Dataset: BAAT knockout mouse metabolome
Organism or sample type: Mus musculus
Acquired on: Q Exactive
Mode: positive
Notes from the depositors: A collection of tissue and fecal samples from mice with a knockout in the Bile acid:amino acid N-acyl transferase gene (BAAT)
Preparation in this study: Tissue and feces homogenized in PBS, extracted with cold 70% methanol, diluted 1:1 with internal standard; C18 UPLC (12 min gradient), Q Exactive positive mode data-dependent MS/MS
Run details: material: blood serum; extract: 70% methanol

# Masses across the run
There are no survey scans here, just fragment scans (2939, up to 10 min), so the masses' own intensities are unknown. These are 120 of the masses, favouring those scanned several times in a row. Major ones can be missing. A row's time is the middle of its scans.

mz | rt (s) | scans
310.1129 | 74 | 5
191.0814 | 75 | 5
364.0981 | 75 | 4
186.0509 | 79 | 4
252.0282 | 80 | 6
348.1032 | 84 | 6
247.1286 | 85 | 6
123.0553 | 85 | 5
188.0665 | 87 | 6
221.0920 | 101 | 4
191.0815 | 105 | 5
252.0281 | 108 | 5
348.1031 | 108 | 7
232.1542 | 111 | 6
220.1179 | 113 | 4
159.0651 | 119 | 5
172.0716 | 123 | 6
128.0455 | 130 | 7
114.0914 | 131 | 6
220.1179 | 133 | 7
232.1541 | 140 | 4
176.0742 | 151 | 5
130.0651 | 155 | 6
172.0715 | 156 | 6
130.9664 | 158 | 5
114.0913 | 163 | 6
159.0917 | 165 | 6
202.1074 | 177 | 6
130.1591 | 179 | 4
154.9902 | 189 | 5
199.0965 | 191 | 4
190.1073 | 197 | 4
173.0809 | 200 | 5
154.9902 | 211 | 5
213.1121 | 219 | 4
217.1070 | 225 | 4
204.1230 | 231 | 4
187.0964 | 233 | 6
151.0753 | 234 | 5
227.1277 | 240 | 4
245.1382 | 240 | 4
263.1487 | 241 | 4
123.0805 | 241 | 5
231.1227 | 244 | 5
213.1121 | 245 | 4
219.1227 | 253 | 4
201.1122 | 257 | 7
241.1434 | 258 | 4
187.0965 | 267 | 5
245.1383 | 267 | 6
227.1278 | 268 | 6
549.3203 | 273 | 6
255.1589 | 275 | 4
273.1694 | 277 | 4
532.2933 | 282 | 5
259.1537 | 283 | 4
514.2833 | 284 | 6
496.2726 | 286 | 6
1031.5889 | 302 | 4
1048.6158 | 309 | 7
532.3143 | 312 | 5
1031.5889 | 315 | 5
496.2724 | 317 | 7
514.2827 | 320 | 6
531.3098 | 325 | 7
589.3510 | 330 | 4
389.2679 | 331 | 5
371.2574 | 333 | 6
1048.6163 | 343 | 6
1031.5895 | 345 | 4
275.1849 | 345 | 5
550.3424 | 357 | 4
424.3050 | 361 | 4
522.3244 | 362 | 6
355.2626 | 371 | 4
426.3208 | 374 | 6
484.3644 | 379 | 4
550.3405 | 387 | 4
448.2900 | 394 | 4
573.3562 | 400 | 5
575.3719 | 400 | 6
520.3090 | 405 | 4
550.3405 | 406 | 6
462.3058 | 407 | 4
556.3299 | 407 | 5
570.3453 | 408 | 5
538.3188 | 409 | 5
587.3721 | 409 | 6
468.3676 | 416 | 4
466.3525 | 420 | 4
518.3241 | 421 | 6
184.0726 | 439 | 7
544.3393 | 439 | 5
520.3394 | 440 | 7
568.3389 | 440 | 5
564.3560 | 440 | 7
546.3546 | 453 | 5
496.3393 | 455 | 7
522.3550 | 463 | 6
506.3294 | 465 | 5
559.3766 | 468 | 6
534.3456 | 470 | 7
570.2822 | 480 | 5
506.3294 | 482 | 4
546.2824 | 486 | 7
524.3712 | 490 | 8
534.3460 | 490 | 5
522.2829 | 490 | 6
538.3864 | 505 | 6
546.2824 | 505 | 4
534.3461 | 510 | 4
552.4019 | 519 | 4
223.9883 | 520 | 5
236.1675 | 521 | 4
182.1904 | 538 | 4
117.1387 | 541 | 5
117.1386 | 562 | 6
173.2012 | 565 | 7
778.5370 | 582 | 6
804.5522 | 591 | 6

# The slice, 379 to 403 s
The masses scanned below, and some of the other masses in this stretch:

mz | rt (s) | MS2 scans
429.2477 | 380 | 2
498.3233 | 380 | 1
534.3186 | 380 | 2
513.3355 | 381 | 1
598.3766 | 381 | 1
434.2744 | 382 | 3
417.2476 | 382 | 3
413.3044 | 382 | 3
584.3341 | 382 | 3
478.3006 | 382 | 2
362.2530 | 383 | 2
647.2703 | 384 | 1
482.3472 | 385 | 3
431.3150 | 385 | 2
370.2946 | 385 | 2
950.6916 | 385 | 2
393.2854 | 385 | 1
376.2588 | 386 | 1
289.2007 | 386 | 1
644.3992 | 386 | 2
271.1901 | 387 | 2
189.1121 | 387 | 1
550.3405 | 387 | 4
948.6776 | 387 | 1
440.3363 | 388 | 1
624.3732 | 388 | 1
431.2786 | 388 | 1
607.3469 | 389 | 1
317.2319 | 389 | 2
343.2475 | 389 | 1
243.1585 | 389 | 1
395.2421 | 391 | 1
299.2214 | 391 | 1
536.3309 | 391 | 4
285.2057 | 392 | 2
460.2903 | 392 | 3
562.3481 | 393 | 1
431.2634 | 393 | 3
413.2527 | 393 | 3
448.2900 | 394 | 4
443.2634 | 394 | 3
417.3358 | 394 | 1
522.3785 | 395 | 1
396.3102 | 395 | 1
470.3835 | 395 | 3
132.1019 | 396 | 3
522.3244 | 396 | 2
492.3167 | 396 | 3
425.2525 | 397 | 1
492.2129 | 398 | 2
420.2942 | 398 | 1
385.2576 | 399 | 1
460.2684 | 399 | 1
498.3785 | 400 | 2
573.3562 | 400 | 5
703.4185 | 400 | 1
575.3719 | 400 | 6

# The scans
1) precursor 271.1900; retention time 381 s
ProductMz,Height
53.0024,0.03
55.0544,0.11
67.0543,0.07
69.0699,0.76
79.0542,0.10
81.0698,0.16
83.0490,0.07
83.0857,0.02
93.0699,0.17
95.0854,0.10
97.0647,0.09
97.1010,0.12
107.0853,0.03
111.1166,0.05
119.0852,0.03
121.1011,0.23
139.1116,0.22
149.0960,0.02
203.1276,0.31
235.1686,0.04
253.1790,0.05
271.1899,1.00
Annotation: Ion formula C15H27O4+; adduct and structure open.

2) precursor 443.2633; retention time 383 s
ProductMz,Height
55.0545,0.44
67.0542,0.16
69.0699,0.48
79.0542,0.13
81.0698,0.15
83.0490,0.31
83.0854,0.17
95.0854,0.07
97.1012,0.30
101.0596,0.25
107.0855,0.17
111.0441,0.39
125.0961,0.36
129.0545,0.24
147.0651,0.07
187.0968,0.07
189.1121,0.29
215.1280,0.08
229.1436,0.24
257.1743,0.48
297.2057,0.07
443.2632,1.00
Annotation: Peaks explained: 257.1743 C14H25O4+, 125.0961 C8H13O+, 111.0441 C6H7O2+, 83.0490 C5H7O+, 69.0699 C5H9+, 55.0545 C4H7+. C23H39O8+; most likely C23H38O8 as [M+H]+. No structure assigned.

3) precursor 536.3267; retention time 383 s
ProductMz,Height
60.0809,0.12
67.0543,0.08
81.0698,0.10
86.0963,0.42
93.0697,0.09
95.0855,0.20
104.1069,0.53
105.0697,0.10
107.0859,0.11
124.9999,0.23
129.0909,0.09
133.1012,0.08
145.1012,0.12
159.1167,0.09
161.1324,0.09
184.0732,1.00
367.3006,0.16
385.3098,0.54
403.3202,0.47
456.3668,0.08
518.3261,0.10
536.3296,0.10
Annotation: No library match. Candidate ion formulas, none certain: C26H52NO6P2+, score 0.08. Low-mass fragments fit 145.1012 C11H13+, 104.1069 C5H14NO+, 95.0855 C7H11+, 86.0963 C5H12N+, 60.0809 C3H10N+.

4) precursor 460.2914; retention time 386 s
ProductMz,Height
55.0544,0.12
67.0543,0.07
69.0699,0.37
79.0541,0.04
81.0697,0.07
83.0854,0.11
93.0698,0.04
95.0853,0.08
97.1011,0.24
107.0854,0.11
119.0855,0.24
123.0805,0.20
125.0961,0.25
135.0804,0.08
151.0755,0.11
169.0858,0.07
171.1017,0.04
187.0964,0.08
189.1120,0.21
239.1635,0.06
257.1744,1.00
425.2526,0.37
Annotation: Elutes with scan 2, and the two masses fit one molecule, C23H38O8, as [M+H]+ there and [M+NH4]+ here. The ion is then C23H42NO8+.

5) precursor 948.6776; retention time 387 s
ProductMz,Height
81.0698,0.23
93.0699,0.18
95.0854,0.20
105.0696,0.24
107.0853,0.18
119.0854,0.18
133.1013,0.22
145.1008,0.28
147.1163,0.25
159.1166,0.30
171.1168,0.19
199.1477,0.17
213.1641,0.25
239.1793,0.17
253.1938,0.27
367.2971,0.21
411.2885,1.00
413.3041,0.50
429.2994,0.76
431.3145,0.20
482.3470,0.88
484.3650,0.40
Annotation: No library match. Formula: undetermined. Low-mass fragments fit 159.1166 C12H15+, 147.1163 C11H15+, 145.1008 C11H13+, 105.0696 C8H9+, 81.0698 C6H9+.

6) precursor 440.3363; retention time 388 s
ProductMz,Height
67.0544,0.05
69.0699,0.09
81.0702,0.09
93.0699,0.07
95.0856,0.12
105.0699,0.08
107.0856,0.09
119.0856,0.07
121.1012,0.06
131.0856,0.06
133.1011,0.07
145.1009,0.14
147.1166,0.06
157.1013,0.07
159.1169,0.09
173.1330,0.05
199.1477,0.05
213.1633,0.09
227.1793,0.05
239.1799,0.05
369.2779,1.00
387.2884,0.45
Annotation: Likely Cholic Acid, Methyl Ester, COC(=O)CCC(C)C1CCC2C3C(O)CC4CC(O)CCC4(C)C3CC(O)C12C or a close isomer (C25H42O5, [M+NH4]+). Likely class: Steroids and steroid derivatives.
Chance of each structure for C25H42O5 [M+NH4]+:
27% Cholic Acid, Methyl Ester, COC(=O)CCC(C)C1CCC2C3C(O)CC4CC(O)CCC4(C)C3CC(O)C12C
6% CC(CC(C)C1CCC2C3C(O)CC4CC(O)CCC4(C)C3CC(O)C12C)C(=O)O
3% COC(=O)CCC(C)C1CC(O)C2C3C(O)CC4CC(O)CCC4(C)C3CCC12C
64% none of these

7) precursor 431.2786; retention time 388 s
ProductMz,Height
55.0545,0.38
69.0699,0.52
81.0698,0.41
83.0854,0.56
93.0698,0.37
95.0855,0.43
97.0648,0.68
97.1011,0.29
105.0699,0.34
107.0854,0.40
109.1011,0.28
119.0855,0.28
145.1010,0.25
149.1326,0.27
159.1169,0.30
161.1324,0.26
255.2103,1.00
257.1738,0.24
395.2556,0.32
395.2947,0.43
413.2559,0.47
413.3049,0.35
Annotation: C26H39O5+; most likely C26H38O5 as [M+H]+. No structure assigned. Likely class: Steroids and steroid derivatives.

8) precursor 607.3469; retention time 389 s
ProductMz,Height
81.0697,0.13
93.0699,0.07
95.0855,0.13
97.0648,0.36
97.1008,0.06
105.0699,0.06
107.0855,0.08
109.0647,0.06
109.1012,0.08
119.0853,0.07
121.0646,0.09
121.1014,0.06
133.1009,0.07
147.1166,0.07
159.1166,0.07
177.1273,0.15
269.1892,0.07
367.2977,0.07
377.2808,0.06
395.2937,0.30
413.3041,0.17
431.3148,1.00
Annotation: C33H51O10+; most likely C33H50O10 as [M+H]+. No structure assigned. Likely class: Steroids and steroid derivatives.

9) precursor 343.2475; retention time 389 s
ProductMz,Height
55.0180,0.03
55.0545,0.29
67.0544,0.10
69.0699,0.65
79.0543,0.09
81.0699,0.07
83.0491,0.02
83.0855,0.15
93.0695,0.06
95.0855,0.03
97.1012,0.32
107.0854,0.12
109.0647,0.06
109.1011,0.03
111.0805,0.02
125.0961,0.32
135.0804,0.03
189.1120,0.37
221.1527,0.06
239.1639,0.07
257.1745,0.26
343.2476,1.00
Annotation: Fragment formulas: 189.1120 C9H17O4+, 97.1012 C7H13+, 69.0699 C5H9+. Ion formula C19H35O5+; adduct and structure open.

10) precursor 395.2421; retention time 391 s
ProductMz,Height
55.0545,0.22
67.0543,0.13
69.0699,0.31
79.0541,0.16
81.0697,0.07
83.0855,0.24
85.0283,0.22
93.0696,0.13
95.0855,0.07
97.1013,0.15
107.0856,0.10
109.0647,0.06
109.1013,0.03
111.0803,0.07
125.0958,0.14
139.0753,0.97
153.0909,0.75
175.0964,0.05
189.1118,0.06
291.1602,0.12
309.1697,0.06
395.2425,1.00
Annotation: C22H35O6+; most likely C22H34O6 as [M+H]+. No structure assigned.

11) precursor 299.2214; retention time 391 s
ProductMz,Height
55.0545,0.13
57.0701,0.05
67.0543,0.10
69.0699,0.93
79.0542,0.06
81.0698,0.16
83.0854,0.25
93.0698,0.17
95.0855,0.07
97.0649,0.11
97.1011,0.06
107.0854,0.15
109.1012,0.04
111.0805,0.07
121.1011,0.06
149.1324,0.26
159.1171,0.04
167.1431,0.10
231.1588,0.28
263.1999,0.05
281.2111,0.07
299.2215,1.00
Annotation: Assigned product ions: 231.1588 C12H23O4+, 69.0699 C5H9+. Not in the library, but it fragments like Dodecanedioic acid (O=C(O)CCCCCCCCCCC(=O)O) offset by +68.0626 = +C5H8. Ion C17H31O4+, neutral C17H30O4. The link is tentative.

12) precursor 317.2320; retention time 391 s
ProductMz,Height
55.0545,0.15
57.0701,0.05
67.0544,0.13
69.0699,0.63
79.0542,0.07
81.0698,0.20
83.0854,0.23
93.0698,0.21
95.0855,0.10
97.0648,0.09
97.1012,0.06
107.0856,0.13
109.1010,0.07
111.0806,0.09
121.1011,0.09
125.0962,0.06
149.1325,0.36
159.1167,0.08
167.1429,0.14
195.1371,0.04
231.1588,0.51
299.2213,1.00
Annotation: C17H33O5+; most likely C17H32O5 as [M+H]+. No structure assigned.
Chance of each structure for C17H32O5 [M+H]+:
21% CC(C)(CO)COC(=O)CCCCCCCCCCC(=O)O (in silico)
5% 12-(5-hydroxypentoxy)-12-oxododecanoic acid, O=C(O)CCCCCCCCCCC(=O)OCCCCCO
74% none of these

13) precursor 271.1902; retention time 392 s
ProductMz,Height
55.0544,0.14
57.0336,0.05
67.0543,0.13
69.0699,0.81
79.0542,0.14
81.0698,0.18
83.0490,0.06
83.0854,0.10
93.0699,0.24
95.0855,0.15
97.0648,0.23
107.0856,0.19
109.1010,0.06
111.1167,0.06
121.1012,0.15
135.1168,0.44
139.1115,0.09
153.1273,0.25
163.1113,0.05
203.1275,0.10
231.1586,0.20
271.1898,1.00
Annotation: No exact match. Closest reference: FA 14:1 ([M+H]+ 227.2006), shifted by +43.9898 (+CO2). Ion C15H27O4+, neutral C15H26O4. Treat the relationship as a lead only.

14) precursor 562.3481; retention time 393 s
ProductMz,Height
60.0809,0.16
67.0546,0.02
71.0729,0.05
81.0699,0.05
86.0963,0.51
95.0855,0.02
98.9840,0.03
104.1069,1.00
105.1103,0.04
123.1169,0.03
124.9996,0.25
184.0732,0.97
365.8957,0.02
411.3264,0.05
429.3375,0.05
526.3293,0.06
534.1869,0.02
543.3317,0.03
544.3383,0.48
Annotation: Likely the lipid PC 20:2 (C28H52NO8P, [M+H]+).

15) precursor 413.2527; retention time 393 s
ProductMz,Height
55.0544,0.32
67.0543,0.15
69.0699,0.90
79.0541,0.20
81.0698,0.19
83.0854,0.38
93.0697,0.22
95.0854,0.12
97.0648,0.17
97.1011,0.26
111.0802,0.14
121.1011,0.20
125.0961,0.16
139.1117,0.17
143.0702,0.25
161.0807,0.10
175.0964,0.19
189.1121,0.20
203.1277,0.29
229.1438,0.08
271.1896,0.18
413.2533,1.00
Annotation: The ion is best explained as C22H37O7+.

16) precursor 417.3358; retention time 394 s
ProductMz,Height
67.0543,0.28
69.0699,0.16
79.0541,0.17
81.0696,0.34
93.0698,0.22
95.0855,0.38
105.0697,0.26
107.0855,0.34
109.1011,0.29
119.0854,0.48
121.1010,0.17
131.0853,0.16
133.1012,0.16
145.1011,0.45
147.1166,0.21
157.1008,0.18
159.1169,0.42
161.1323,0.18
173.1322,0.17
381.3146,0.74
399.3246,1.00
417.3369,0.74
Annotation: Ion formula C27H45O3+; adduct and structure open. Likely class: Steroids and steroid derivatives.

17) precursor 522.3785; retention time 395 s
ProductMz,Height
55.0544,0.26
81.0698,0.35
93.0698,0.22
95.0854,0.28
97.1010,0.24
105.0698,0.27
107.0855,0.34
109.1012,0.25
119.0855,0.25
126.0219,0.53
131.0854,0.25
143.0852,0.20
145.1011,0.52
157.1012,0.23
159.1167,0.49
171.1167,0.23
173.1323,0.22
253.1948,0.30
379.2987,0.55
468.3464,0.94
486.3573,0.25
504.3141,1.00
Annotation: C30H52NO6+; most likely C30H51NO6 as [M+H]+. No structure assigned. Likely class: Steroids and steroid derivatives.

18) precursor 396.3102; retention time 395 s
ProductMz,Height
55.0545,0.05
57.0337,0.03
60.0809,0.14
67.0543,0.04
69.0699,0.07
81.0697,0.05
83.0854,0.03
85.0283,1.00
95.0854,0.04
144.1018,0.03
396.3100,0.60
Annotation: Assigned ions: 85.0283 C4H5O2+, 69.0699 C5H9+, 60.0809 C3H10N+, 55.0545 C4H7+. Ion formula C23H42NO4+; adduct and structure open. Likely class: Fatty Acyls.

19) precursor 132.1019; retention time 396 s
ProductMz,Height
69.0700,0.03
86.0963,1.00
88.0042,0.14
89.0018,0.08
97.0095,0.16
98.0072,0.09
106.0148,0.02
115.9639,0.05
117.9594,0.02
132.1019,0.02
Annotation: C6H14NO2+; most likely C6H13NO2 as [M+H]+. No structure assigned. Likely class: Carboxylic acids and derivatives.
Chance of each structure for C6H13NO2 [M+H]+:
13% Leucine, CC(C)CC(N)C(=O)O
6% Isoleucine, CCC(C)C(N)C(=O)O
4% Norleucine, CCCCC(N)C(=O)O
77% none of these

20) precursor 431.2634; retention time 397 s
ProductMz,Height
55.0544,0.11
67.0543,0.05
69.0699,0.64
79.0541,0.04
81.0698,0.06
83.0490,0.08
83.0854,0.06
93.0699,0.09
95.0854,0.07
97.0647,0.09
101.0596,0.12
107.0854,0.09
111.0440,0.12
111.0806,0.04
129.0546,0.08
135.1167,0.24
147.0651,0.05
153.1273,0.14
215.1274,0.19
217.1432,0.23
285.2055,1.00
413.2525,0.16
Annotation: C22H39O8+; most likely C22H38O8 as [M+H]+. No structure assigned.
Chance of each structure for C22H38O8 [M+H]+:
20% CC(C)(COC(=O)CCCCCCCCCC(=O)O)COC(=O)CCCCC(=O)O (in silico)
80% none of these

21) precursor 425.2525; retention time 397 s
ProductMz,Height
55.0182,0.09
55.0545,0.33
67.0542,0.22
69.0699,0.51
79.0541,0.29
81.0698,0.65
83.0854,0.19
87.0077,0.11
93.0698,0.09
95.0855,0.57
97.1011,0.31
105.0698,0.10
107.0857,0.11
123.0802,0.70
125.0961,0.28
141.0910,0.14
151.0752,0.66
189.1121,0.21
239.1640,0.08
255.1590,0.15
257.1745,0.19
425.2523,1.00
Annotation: This mass peaks at the same time as that of scan 2, and the two masses fit one molecule, C23H38O8, as [M+H]+ there and [M+H-H2O]+ here. So this ion is probably C23H37O7+.

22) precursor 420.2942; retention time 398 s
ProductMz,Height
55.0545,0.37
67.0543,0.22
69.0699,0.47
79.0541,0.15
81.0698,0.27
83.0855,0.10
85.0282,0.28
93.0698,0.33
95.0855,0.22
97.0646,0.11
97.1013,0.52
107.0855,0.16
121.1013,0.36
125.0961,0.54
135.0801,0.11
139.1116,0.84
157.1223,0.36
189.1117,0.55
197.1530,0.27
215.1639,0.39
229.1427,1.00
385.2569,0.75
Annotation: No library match. Candidate ion formulas, none certain: C21H42NO7+, score 0.62. If C21H42NO7+: assigned ions: 229.1427 C12H21O4+, 139.1116 C9H15O+. Mass differences fit H2O + NH3 to 385.2569.

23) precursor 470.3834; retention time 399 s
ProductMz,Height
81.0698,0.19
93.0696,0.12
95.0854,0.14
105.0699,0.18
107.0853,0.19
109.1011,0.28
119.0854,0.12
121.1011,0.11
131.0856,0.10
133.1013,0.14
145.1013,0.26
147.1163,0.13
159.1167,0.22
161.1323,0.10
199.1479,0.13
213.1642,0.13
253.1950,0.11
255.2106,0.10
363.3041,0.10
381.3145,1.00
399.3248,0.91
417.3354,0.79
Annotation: Peaks explained: 417.3354 C27H45O3+, 399.3248 C27H43O2+, 381.3145 C27H41O+, 109.1011 C8H13+. Ion formula C27H52NO5+; adduct and structure open. Likely class: Steroids and steroid derivatives.

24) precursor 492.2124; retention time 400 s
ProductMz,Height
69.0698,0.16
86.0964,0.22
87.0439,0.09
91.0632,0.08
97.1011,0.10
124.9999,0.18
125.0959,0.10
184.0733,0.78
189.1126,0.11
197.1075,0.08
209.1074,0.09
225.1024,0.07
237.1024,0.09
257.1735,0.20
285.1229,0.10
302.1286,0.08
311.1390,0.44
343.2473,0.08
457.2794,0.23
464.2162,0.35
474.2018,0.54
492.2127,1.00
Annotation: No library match. Candidate ion formulas, none certain: C27H30N3O6+, score 0.79. If right, neutral C27H29N3O6, [M+H]+. Mass differences fit H2O to 474.2018, CO to 464.2162. Low-mass fragments fit 125.0959 C8H13O+, 97.1011 C7H13+, 87.0439 C4H7O2+, 86.0964 C5H12N+, 69.0698 C5H9+.

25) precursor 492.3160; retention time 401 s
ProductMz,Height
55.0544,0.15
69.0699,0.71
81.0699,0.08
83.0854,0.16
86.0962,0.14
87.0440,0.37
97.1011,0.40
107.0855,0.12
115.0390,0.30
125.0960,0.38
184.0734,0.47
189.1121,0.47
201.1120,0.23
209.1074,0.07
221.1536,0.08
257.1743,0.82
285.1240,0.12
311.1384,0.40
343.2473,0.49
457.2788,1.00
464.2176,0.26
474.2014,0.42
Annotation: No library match. Candidate ion formulas, none certain: C24H46NO9+, score 0.58. Mass differences fit H2O + NH3 to 457.2788. Low-mass fragments fit 125.0960 C8H13O+, 115.0390 C5H7O3+, 97.1011 C7H13+, 87.0440 C4H7O2+, 69.0699 C5H9+.

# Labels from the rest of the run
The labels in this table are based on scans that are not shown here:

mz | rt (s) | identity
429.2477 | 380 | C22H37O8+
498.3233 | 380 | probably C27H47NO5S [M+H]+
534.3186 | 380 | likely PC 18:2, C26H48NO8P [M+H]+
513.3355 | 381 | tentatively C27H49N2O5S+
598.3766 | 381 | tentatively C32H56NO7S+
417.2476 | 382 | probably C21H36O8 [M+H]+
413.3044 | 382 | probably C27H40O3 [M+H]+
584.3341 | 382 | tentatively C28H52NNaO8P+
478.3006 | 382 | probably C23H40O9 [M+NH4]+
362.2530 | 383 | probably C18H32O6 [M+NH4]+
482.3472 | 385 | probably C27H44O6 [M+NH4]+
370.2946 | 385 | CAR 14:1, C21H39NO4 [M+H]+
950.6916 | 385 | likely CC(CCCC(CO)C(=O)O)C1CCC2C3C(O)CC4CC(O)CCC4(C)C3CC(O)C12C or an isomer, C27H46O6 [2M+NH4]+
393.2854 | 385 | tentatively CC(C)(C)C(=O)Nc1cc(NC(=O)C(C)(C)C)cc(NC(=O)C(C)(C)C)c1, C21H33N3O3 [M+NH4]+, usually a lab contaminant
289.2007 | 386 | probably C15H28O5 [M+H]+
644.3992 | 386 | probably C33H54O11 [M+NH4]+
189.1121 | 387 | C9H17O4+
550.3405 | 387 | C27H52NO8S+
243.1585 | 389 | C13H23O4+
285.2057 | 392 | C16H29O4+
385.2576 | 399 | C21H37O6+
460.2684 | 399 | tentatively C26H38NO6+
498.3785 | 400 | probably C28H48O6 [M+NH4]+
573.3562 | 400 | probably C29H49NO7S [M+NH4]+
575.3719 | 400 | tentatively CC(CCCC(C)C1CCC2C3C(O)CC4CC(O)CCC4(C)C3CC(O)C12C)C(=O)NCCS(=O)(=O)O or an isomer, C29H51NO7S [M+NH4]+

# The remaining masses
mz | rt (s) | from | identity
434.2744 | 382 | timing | probably [M+NH4]+ of the molecule that gives 417.2476 (C21H36O8)
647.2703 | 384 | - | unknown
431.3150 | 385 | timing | probably [M+H-2H2O]+ of the molecule that gives 950.6916 (C27H46O6)
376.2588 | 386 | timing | probably [M+H]+ of the molecule that gives 393.2854 (C21H33N3O3), usually a lab contaminant
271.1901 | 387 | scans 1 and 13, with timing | probably [M+H-H2O]+ of the molecule that gives 289.2007 (C15H28O5)
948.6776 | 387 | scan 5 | unknown
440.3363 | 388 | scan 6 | likely Cholic Acid, Methyl Ester or an isomer, C25H42O5 [M+NH4]+
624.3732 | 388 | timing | probably [M+NH4]+ of the molecule that gives 607.3469 (C33H50O10)
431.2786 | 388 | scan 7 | probably C26H38O5 [M+H]+
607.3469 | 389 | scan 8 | probably C33H50O10 [M+H]+
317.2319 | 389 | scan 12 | probably C17H32O5 [M+H]+
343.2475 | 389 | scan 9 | C19H35O5+
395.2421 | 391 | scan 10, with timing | probably [M+H-2H2O]+ of the molecule that gives 431.2634 (C22H38O8)
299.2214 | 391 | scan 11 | C17H31O4+
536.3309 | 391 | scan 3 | unknown
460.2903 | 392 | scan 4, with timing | probably [M+NH4]+ of the molecule that gives 443.2634 (C23H38O8)
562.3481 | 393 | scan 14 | likely PC 20:2, C28H52NO8P [M+H]+
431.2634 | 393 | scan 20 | probably C22H38O8 [M+H]+
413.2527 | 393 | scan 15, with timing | probably [M+H-H2O]+ of the molecule that gives 431.2634 (C22H38O8)
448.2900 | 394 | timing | probably [M+NH4]+ of the molecule that gives 431.2634 (C22H38O8)
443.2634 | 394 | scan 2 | probably C23H38O8 [M+H]+
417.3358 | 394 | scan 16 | C27H45O3+
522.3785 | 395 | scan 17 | probably C30H51NO6 [M+H]+
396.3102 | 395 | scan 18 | C23H42NO4+
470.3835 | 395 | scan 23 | C27H52NO5+
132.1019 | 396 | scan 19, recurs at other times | probably C6H13NO2 [M+H]+ (perhaps background, or a peak's tail)
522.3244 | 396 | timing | probably [M+H-2H2O]+ of the molecule that gives 575.3719 (C29H51NO7S)
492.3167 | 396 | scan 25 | unknown
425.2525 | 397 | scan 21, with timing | probably [M+H-H2O]+ of the molecule that gives 443.2634 (C23H38O8)
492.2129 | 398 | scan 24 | unknown
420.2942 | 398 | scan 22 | unknown
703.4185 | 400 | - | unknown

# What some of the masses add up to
- At 382 s, 2 masses probably come from one molecule, C21H36O8: 417.2476 [M+H]+ and 434.2744 [M+NH4]+.
- At 385 s, 2 masses probably come from one molecule, likely CC(CCCC(CO)C(=O)O)C1CCC2C3C(O)CC4CC(O)CCC4(C)C3CC(O)C12C or an isomer (C27H46O6): 950.6916 [2M+NH4]+ and 431.3150 [M+H-2H2O]+.
- At 385 s, 2 masses probably come from one molecule, tentatively CC(C)(C)C(=O)Nc1cc(NC(=O)C(C)(C)C)cc(NC(=O)C(C)(C)C)c1 (C21H33N3O3), usually a lab contaminant: 393.2854 [M+NH4]+ and 376.2588 [M+H]+.
- At 386 s, 2 masses probably come from one molecule, C15H28O5: 289.2007 [M+H]+ and 271.1901 [M+H-H2O]+.
- At 389 s, 2 masses probably come from one molecule, C33H50O10: 607.3469 [M+H]+ and 624.3732 [M+NH4]+.
- At 393 s, 4 masses probably come from one molecule, C22H38O8: 431.2634 [M+H]+, 448.2900 [M+NH4]+, 413.2527 [M+H-H2O]+ and 395.2421 [M+H-2H2O]+.
- At 394 s, 3 masses probably come from one molecule, C23H38O8: 443.2634 [M+H]+, 460.2903 [M+NH4]+ and 425.2525 [M+H-H2O]+.
- At 400 s, 2 masses probably come from one molecule, tentatively CC(CCCC(C)C1CCC2C3C(O)CC4CC(O)CCC4(C)C3CC(O)C12C)C(=O)NCCS(=O)(=O)O or an isomer (C29H51NO7S): 575.3719 [M+NH4]+ and 522.3244 [M+H-2H2O]+.